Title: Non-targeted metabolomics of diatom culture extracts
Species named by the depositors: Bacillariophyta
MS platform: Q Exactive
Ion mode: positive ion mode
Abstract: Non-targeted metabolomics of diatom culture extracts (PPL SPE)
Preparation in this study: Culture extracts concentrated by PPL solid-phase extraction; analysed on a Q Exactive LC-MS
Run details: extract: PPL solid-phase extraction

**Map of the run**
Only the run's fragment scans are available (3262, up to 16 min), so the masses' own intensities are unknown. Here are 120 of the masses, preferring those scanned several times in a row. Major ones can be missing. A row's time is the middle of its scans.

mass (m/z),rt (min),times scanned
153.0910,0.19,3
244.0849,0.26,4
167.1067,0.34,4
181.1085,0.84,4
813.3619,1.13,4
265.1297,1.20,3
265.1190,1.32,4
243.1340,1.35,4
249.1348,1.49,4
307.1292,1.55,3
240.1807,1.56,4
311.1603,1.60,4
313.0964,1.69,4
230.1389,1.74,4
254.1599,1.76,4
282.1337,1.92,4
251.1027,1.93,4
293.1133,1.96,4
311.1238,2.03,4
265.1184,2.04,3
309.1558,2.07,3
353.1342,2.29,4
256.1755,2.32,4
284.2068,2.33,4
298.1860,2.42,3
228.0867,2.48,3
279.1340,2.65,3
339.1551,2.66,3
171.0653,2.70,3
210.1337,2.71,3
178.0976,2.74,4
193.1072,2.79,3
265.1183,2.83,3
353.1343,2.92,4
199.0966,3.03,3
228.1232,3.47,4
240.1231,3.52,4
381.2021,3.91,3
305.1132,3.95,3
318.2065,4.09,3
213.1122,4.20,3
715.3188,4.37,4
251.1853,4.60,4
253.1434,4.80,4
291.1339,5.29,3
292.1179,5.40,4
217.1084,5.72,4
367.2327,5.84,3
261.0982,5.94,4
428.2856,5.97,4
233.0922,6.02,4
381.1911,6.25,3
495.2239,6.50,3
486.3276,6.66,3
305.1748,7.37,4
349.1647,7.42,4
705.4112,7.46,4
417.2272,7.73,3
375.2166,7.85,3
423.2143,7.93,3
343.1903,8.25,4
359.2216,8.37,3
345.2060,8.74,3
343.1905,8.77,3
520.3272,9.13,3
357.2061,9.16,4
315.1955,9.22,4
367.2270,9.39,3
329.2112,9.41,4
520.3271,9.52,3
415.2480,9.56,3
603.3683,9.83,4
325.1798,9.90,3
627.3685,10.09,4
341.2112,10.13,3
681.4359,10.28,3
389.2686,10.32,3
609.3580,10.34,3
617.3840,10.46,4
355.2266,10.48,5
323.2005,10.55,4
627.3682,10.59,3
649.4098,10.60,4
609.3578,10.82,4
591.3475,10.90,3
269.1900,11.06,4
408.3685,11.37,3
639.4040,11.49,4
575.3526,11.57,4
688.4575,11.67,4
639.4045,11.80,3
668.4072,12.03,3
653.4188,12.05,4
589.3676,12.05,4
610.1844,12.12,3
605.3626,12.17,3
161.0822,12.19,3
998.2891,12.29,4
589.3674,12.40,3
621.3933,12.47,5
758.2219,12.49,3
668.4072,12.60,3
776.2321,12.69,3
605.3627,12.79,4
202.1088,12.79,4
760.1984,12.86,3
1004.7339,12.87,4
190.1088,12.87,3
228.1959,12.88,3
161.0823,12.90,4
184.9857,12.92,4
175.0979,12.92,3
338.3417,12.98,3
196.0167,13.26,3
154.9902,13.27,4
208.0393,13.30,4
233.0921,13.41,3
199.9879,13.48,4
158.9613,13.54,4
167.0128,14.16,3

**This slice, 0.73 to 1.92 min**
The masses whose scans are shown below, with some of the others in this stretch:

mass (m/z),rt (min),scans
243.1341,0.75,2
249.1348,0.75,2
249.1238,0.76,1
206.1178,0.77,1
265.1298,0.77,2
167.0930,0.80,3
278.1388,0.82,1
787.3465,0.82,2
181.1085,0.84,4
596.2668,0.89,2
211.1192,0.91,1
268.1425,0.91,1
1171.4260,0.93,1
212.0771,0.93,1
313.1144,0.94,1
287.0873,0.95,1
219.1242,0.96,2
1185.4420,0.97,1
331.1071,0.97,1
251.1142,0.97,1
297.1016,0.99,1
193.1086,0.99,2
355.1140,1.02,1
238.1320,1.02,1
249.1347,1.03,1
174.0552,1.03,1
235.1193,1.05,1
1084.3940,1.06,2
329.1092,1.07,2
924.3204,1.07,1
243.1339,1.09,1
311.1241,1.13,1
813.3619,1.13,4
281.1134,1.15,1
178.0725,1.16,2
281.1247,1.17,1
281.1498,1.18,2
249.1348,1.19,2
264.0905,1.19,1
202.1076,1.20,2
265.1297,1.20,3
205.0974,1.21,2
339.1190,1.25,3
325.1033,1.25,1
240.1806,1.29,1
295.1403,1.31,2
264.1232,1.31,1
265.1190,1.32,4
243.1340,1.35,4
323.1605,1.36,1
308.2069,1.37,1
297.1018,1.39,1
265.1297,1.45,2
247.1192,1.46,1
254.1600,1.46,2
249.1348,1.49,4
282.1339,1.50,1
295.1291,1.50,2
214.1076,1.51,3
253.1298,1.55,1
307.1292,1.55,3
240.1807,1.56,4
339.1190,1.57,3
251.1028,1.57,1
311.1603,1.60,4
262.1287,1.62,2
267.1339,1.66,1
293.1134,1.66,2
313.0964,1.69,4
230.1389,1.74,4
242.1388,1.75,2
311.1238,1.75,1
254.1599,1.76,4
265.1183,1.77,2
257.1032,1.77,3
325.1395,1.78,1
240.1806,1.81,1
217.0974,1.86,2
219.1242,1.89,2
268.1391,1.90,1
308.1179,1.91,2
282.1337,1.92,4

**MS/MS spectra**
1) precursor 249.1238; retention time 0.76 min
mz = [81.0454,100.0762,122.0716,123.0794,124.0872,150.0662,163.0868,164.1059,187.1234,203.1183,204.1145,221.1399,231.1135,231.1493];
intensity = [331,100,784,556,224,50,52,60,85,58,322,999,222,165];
Mass differences fit H2O to 231.1135. Low-mass fragments fit 124.0872 C6H10N3+, 100.0762 C5H10NO+. Formula: undetermined. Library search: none.

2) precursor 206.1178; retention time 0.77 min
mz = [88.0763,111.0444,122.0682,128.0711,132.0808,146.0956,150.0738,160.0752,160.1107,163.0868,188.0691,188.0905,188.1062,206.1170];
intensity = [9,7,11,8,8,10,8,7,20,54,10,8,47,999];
Tentative composition C12H16NO2+.

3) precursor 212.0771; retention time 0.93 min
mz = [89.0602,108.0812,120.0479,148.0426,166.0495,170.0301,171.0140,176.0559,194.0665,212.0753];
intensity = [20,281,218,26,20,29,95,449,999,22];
Tentative composition C6H14NO7+. This ion alone may not settle the call. Estimated probability 0.79.
Fragment ions: 212.0753: precursor; 194.0665: C6H12NO6+; 176.0559: C6H10NO5+

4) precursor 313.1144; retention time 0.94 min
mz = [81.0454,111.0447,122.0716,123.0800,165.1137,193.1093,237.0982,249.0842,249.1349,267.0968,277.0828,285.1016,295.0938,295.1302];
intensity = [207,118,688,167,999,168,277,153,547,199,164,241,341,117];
Low-mass fragments fit 165.1137 C8H13N4+, 122.0716 C6H8N3+. Formula: undetermined. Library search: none.

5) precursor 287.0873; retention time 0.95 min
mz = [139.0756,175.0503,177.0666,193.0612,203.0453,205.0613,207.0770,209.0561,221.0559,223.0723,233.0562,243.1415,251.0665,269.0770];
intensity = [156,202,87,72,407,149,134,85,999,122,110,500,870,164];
Ion C11H15N2O7+, likely [M+H]+ of C11H14N2O7; structure open. Estimated probability 0.83.
Fragment ions: 269.0770: C11H13N2O6+; 251.0665: C11H11N2O5+; 233.0562: C11H9N2O4+; 223.0723: C10H11N2O4+; 221.0559: C10H9N2O4+; 209.0561: C9H9N2O4+; 207.0770: C10H11N2O3+; 205.0613: C10H9N2O3+; 203.0453: C10H7N2O3+; 193.0612: C9H9N2O3+; 177.0666: C9H9N2O2+; 175.0503: C9H7N2O2+; 139.0756: C8H11O2+

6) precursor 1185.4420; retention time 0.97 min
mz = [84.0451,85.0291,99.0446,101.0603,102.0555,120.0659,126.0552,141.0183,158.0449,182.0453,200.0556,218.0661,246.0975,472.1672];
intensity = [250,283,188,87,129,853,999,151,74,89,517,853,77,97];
Low-mass fragments fit 158.0449 C6H8NO4+, 141.0183 C6H5O4+, 126.0552 C6H8NO2+, 120.0659 C4H10NO3+, 102.0555 C4H8NO2+, 101.0603 C5H9O2+, 99.0446 C5H7O2+. Formula: undetermined. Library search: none.

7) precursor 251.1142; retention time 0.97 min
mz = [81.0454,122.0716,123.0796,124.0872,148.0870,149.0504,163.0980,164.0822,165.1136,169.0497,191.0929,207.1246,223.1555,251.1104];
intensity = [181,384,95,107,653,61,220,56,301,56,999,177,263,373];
Mass differences fit CO2 to 207.1246, C2H4O2 to 191.0929, C3H2O3 to 165.1136, C5H7NO3 to 122.0716. Candidate ion formulas, none certain: C11H15N4O3+, score 0.70. If C11H15N4O3+: assigned product ions: 207.1246 C10H15N4O+, 191.0929 C9H11N4O+, 165.1136 C8H13N4+, 164.0822 C8H10N3O+, 163.0980 C8H11N4+, 148.0870 C8H10N3+, 124.0872 C6H10N3+, 122.0716 C6H8N3+, 81.0454 C4H5N2+. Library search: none.

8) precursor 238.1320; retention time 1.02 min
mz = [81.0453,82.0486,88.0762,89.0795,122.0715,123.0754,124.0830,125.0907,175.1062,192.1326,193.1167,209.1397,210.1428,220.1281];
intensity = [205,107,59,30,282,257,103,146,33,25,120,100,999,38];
Low-mass fragments fit 122.0715 C6H8N3+, 88.0762 C4H10NO+, 81.0453 C4H5N2+. Formula: undetermined. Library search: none.

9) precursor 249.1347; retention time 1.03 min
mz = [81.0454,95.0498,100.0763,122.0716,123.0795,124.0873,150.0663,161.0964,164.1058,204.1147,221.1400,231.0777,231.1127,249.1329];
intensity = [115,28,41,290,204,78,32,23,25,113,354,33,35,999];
Mass differences fit CO to 221.1400. Candidate ion formulas, none certain: C12H17N4O2+, score 0.52. If C12H17N4O2+: fragment formulas: 150.0663 C7H8N3O+, 124.0873 C6H10N3+, 122.0716 C6H8N3+, 100.0763 C5H10NO+, 95.0498 C6H7O+, 81.0454 C4H5N2+. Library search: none.

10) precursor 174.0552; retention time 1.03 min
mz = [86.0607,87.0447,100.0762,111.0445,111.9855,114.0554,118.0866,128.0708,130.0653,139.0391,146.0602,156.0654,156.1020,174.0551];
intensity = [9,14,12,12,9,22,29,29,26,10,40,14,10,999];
Tentative composition C10H8NO2+. This scan alone may not settle the call.

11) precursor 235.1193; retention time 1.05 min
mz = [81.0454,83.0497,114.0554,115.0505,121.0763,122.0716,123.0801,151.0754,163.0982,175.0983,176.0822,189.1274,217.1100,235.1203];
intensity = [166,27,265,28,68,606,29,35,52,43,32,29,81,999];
Tentative composition C11H15N4O2+. This scan alone may not settle the call. Estimated probability 0.83.
Fragment ions: 235.1203: precursor; 176.0822: C9H10N3O+; 175.0983: C9H11N4+; 163.0982: C8H11N4+; 151.0754: C9H11O2+; 122.0716: C6H8N3+; 121.0763: C7H9N2+; 115.0505: C4H7N2O2+; 114.0554: C5H8NO2+; 81.0454: C4H5N2+

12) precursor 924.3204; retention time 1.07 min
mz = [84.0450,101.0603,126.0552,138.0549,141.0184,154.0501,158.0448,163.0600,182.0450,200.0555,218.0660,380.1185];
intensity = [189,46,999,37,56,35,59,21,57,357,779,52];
Low-mass fragments fit 158.0448 C6H8NO4+, 141.0184 C6H5O4+, 126.0552 C6H8NO2+. Formula: undetermined. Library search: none.

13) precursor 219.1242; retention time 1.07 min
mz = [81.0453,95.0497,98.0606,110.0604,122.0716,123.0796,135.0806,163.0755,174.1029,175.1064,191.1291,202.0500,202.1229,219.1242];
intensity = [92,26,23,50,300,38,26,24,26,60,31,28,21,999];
Tentative composition C11H15N4O+. Estimated probability 0.58.
Fragment ions: 219.1242: precursor; 191.1291: C10H15N4+; 174.1029: C10H12N3+; 122.0716: C6H8N3+; 110.0604: C6H8NO+; 98.0606: C5H8NO+; 95.0497: C6H7O+; 81.0453: C4H5N2+

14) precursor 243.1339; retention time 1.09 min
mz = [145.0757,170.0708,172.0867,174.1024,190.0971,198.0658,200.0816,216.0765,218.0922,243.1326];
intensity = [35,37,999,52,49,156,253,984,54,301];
Composition C11H19N2O4+; not identified further. This ion alone may not settle the call.

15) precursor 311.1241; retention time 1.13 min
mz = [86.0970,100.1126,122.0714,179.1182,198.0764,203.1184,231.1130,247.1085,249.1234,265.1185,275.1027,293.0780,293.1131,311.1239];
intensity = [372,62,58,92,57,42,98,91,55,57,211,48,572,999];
Ion C14H19N2O6+, likely [M+H]+ of C14H18N2O6; structure open. Estimated probability 0.81.
Fragment ions: 311.1239: precursor; 293.1131: C14H17N2O5+; 275.1027: C14H15N2O4+; 265.1185: C13H17N2O4+; 249.1234: C13H17N2O3+; 247.1085: C13H15N2O3+; 231.1130: C13H15N2O2+; 203.1184: C12H15N2O+; 198.0764: C9H12NO4+; 179.1182: C10H15N2O+; 100.1126: C6H14N+; 86.0970: C5H12N+

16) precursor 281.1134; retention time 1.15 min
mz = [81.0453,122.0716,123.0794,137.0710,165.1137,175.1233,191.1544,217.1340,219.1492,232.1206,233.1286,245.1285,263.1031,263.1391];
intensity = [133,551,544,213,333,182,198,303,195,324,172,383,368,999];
Mass differences fit H2O to 263.1031. Low-mass fragments fit 165.1137 C8H13N4+, 137.0710 C7H9N2O+, 122.0716 C6H8N3+. Formula: undetermined. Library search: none.

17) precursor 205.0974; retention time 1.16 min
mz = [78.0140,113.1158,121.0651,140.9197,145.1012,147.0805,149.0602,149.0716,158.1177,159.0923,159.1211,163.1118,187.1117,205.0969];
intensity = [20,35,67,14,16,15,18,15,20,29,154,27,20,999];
Tentative composition C11H13N2O2+. This spectrum alone may not be enough to confirm it.

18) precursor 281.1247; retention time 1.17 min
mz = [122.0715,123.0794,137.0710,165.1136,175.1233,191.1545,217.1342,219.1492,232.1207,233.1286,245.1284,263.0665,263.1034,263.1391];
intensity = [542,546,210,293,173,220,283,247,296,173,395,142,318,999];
Low-mass fragments fit 165.1136 C8H13N4+, 137.0710 C7H9N2O+, 122.0715 C6H8N3+. Formula: undetermined. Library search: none.

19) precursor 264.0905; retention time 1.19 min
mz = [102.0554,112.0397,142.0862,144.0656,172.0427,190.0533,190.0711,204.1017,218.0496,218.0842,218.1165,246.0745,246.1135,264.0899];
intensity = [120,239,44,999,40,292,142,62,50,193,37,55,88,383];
Mass differences fit CH2O2 to 218.0842. Candidate ion formulas, none certain: C10H18NO5S+, score 0.77. If right, neutral C10H17NO5S, [M+H]+. If C10H18NO5S+: assigned ions: 218.0842 C9H16NO3S+, 190.0711 C7H12NO5+, 190.0533 C7H12NO3S+, 172.0427 C7H10NO2S+, 144.0656 C6H10NO3+, 142.0862 C7H12NO2+, 112.0397 C5H6NO2+, 102.0554 C4H8NO2+. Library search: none.

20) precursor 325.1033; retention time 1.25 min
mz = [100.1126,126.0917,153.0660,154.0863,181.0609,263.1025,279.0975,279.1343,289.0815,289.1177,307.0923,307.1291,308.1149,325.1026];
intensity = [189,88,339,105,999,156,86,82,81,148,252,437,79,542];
Tentative composition C14H17N2O7+. Estimated probability 0.81.
Fragment ions: 325.1026: precursor; 307.0923: C14H15N2O6+; 289.0815: C14H13N2O5+; 279.0975: C13H15N2O5+; 263.1025: C13H15N2O4+; 181.0609: C8H9N2O3+; 154.0863: C8H12NO2+; 153.0660: C7H9N2O2+; 126.0917: C7H12NO+

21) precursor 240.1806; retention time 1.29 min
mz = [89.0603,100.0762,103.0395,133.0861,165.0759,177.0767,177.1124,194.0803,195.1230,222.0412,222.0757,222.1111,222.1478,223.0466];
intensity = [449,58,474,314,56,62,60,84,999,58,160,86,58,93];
Ion C10H26NO5+, likely [M+NH4]+ of C10H22O5; structure open. Estimated probability 0.90.
Ranked candidates for C10H22O5 [M+NH4]+: 3,6,9,12-Tetraoxatetradecan-1-ol, CCOCCOCCOCCOCCO, p=43%; other, p=57%
Fragment ions: 195.1230: C8H19O5+; 177.1124: C8H17O4+; 103.0395: C4H7O3+; 89.0603: C4H9O2+

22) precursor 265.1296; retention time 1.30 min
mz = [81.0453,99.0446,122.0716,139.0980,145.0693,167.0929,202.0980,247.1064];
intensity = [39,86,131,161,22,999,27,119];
Ion C12H17N4O3+, likely [M+H]+ of C12H16N4O3; structure open. Estimated probability 0.75.
Fragment ions: 167.0929: C7H11N4O+; 139.0980: C6H11N4+; 122.0716: C6H8N3+; 99.0446: C5H7O2+

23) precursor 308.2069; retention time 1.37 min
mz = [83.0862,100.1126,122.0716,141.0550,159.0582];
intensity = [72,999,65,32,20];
Tentative composition C14H30NO6+. Estimated probability 0.70.
Fragment ions: 100.1126: C6H14N+; 83.0862: C6H11+

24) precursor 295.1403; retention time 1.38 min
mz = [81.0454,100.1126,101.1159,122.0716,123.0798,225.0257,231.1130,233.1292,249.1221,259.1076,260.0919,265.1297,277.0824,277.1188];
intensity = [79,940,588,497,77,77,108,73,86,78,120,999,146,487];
Mass differences fit CH2O to 265.1297. Low-mass fragments fit 122.0716 C6H8N3+, 100.1126 C6H14N+. Formula: undetermined. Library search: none.

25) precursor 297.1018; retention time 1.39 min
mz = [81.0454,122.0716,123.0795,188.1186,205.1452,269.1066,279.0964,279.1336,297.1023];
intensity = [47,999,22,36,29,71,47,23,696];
Tentative composition C12H17N4O3S+. Estimated probability 0.78.
Fragment ions: 297.1023: precursor; 269.1066: C11H17N4O2S+; 122.0716: C6H8N3+; 81.0454: C4H5N2+

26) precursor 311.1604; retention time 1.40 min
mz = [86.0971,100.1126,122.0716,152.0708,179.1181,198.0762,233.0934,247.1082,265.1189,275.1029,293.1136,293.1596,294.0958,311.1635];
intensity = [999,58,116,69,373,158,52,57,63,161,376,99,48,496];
Ion C15H23N2O5+, likely [M+H]+ of C15H22N2O5; structure open. Estimated probability 0.91. Class: Carboxylic acids and derivatives. This scan alone may not settle the call.
Ranked candidates for C15H22N2O5 [M+H]+: CC(C)CC(N)C(=O)NC(Cc1ccc(O)c(O)c1)C(=O)O, p=11%; CCC(C)C(N)C(=O)NC(Cc1ccc(O)c(O)c1)C(=O)O (in silico), p=4%; other, p=85%
Fragment ions: 311.1635: precursor; 265.1189: C13H17N2O4+; 247.1082: C13H15N2O3+; 198.0762: C9H12NO4+; 179.1181: C10H15N2O+; 152.0708: C8H10NO2+; 100.1126: C6H14N+; 86.0971: C5H12N+

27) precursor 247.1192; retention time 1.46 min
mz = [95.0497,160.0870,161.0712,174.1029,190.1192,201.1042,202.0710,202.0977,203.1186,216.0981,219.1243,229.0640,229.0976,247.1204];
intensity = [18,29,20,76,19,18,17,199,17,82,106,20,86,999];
Tentative composition C12H15N4O2+. This ion alone may not settle the call. Estimated probability 0.90.
Fragment ions: 247.1204: precursor; 219.1243: C11H15N4O+; 202.0977: C11H12N3O+; 174.1029: C10H12N3+; 161.0712: C9H9N2O+; 160.0870: C9H10N3+; 95.0497: C6H7O+

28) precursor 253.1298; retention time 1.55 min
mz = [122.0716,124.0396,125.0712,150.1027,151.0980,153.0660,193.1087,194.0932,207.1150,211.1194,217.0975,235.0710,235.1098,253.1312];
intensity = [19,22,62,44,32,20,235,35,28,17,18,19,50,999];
Mass differences fit C2H4O2 to 193.1087. Low-mass fragments fit 153.0660 C7H9N2O2+, 151.0980 C7H11N4+, 150.1027 C8H12N3+, 125.0712 C6H9N2O+, 124.0396 C6H6NO2+, 122.0716 C6H8N3+. Candidate ion formulas, none certain: C11H17N4O3+, score 0.31. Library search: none.

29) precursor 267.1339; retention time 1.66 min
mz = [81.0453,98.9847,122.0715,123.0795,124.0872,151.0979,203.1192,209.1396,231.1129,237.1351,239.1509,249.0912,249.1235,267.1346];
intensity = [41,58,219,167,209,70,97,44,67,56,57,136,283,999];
Tentative composition C13H19N2O4+.

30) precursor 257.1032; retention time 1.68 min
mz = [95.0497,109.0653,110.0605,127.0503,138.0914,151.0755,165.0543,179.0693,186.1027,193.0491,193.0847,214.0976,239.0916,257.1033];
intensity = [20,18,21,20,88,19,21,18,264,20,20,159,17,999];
[M+H]+ of C13H12N4O2; a weak lead is Lumiflavin, Cc1cc2nc3c(O)nc(=O)nc-3n(C)c2cc1C or something close to it. Estimated probability 0.52.
Ranked candidates for C13H12N4O2 [M+H]+: Lumiflavin, Cc1cc2nc3c(O)nc(=O)nc-3n(C)c2cc1C, p=11%; other, p=89%
Fragment ions: 257.1033: precursor; 214.0976: C12H12N3O+; 186.1027: C11H12N3+; 151.0755: C9H11O2+; 127.0503: C5H7N2O2+; 110.0605: C6H8NO+; 109.0653: C7H9O+; 95.0497: C6H7O+

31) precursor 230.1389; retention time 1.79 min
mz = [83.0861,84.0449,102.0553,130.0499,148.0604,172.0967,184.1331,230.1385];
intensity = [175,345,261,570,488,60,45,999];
Level 2: C11H19NO4 | [M+H]+ | O=C(O)CCC(NC1CCCCC1)C(=O)O.
Fragment ions: 230.1385: precursor; 184.1331: C10H18NO2+; 148.0604: C5H10NO4+; 130.0499: C5H8NO3+; 102.0553: C4H8NO2+; 84.0449: C4H6NO+; 83.0861: C6H11+

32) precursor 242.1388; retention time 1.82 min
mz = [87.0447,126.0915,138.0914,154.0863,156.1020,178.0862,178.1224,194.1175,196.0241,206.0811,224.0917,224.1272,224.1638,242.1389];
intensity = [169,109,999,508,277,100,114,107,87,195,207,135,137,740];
Ion C12H20NO4+, likely [M+H]+ of C12H19NO4; structure open. Estimated probability 0.88.
Fragment ions: 242.1389: precursor; 194.1175: C11H16NO2+; 178.1224: C11H16NO+; 178.0862: C10H12NO2+; 156.1020: C8H14NO2+; 154.0863: C8H12NO2+; 138.0914: C8H12NO+; 126.0915: C7H12NO+; 87.0447: C4H7O2+

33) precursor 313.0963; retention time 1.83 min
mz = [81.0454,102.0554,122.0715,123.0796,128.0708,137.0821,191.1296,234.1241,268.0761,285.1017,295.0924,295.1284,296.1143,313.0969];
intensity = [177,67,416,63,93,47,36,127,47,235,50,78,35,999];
Mass differences fit CO to 285.1017, CH3NO to 268.0761. Low-mass fragments fit 137.0821 C6H9N4+, 128.0708 C6H10NO2+, 122.0715 C6H8N3+, 102.0554 C4H8NO2+. Formula: undetermined. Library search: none.

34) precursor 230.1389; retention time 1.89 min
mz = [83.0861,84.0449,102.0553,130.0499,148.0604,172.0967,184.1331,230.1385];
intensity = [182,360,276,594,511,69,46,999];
Level 2: C11H19NO4 | [M+H]+ | O=C(O)CCC(NC1CCCCC1)C(=O)O.
Fragment ions: 230.1385: precursor; 184.1331: C10H18NO2+; 148.0604: C5H10NO4+; 130.0499: C5H8NO3+; 102.0553: C4H8NO2+; 84.0449: C4H6NO+; 83.0861: C6H11+

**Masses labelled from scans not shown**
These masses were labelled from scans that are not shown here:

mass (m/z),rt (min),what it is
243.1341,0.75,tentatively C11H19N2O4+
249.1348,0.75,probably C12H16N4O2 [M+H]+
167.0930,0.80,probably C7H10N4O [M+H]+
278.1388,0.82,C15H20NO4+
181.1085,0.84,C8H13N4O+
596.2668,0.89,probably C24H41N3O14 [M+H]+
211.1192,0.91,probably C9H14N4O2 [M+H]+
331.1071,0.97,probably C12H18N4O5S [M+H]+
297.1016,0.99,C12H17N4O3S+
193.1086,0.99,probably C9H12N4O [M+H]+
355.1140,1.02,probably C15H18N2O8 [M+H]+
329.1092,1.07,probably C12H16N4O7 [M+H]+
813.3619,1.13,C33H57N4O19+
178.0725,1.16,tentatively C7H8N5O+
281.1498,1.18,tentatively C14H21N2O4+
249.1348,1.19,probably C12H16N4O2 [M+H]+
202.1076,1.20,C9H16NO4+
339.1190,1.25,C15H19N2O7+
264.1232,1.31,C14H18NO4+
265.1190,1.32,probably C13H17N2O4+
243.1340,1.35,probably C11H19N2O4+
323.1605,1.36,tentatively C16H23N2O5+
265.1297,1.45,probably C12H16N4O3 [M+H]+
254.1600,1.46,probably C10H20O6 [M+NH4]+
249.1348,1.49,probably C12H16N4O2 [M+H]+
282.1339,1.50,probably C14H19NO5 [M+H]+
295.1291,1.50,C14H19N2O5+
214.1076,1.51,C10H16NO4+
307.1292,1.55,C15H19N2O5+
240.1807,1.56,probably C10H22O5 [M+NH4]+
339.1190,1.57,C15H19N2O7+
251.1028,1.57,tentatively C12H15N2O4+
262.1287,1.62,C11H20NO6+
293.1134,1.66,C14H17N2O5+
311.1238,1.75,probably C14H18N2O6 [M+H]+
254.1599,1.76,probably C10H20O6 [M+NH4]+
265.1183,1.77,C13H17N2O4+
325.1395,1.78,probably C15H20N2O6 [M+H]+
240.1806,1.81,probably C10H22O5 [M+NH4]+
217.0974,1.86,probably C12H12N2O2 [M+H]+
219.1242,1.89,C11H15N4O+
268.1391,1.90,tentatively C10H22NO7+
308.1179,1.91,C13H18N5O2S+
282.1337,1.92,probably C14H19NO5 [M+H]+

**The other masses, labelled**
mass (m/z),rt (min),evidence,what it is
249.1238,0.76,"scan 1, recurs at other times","unknown (perhaps background, or a peak's tail)"
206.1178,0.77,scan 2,tentatively C12H16NO2+
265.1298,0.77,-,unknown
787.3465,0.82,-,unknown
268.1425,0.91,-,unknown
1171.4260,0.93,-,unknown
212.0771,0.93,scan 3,tentatively C6H14NO7+
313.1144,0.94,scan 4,unknown
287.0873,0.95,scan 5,probably C11H14N2O7 [M+H]+
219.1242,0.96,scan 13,tentatively C11H15N4O+
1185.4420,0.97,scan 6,unknown
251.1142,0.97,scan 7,unknown
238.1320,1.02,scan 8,unknown
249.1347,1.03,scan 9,unknown
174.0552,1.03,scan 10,tentatively C10H8NO2+
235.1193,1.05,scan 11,tentatively C11H15N4O2+
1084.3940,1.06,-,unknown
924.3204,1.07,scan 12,unknown
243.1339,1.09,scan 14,probably C11H19N2O4+
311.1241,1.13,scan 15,probably C14H18N2O6 [M+H]+
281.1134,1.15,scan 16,unknown
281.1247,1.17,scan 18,unknown
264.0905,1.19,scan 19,unknown
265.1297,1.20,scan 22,probably C12H16N4O3 [M+H]+
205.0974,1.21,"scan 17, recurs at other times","tentatively C11H13N2O2+ (perhaps background, or a peak's tail)"
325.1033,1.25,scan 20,tentatively C14H17N2O7+
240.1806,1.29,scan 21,probably C10H22O5 [M+NH4]+
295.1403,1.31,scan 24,unknown
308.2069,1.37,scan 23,tentatively C14H30NO6+
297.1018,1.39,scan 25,tentatively C12H17N4O3S+
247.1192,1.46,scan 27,tentatively C12H15N4O2+
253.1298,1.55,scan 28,unknown
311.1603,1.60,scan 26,probably C15H22N2O5 [M+H]+
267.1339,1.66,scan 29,tentatively C13H19N2O4+
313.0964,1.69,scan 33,unknown
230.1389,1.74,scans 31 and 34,"putatively O=C(O)CCC(NC1CCCCC1)C(=O)O, C11H19NO4 [M+H]+"
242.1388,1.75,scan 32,probably C12H19NO4 [M+H]+
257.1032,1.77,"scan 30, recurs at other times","tentatively Lumiflavin or an isomer, C13H12N4O2 [M+H]+ (perhaps background, or a peak's tail)"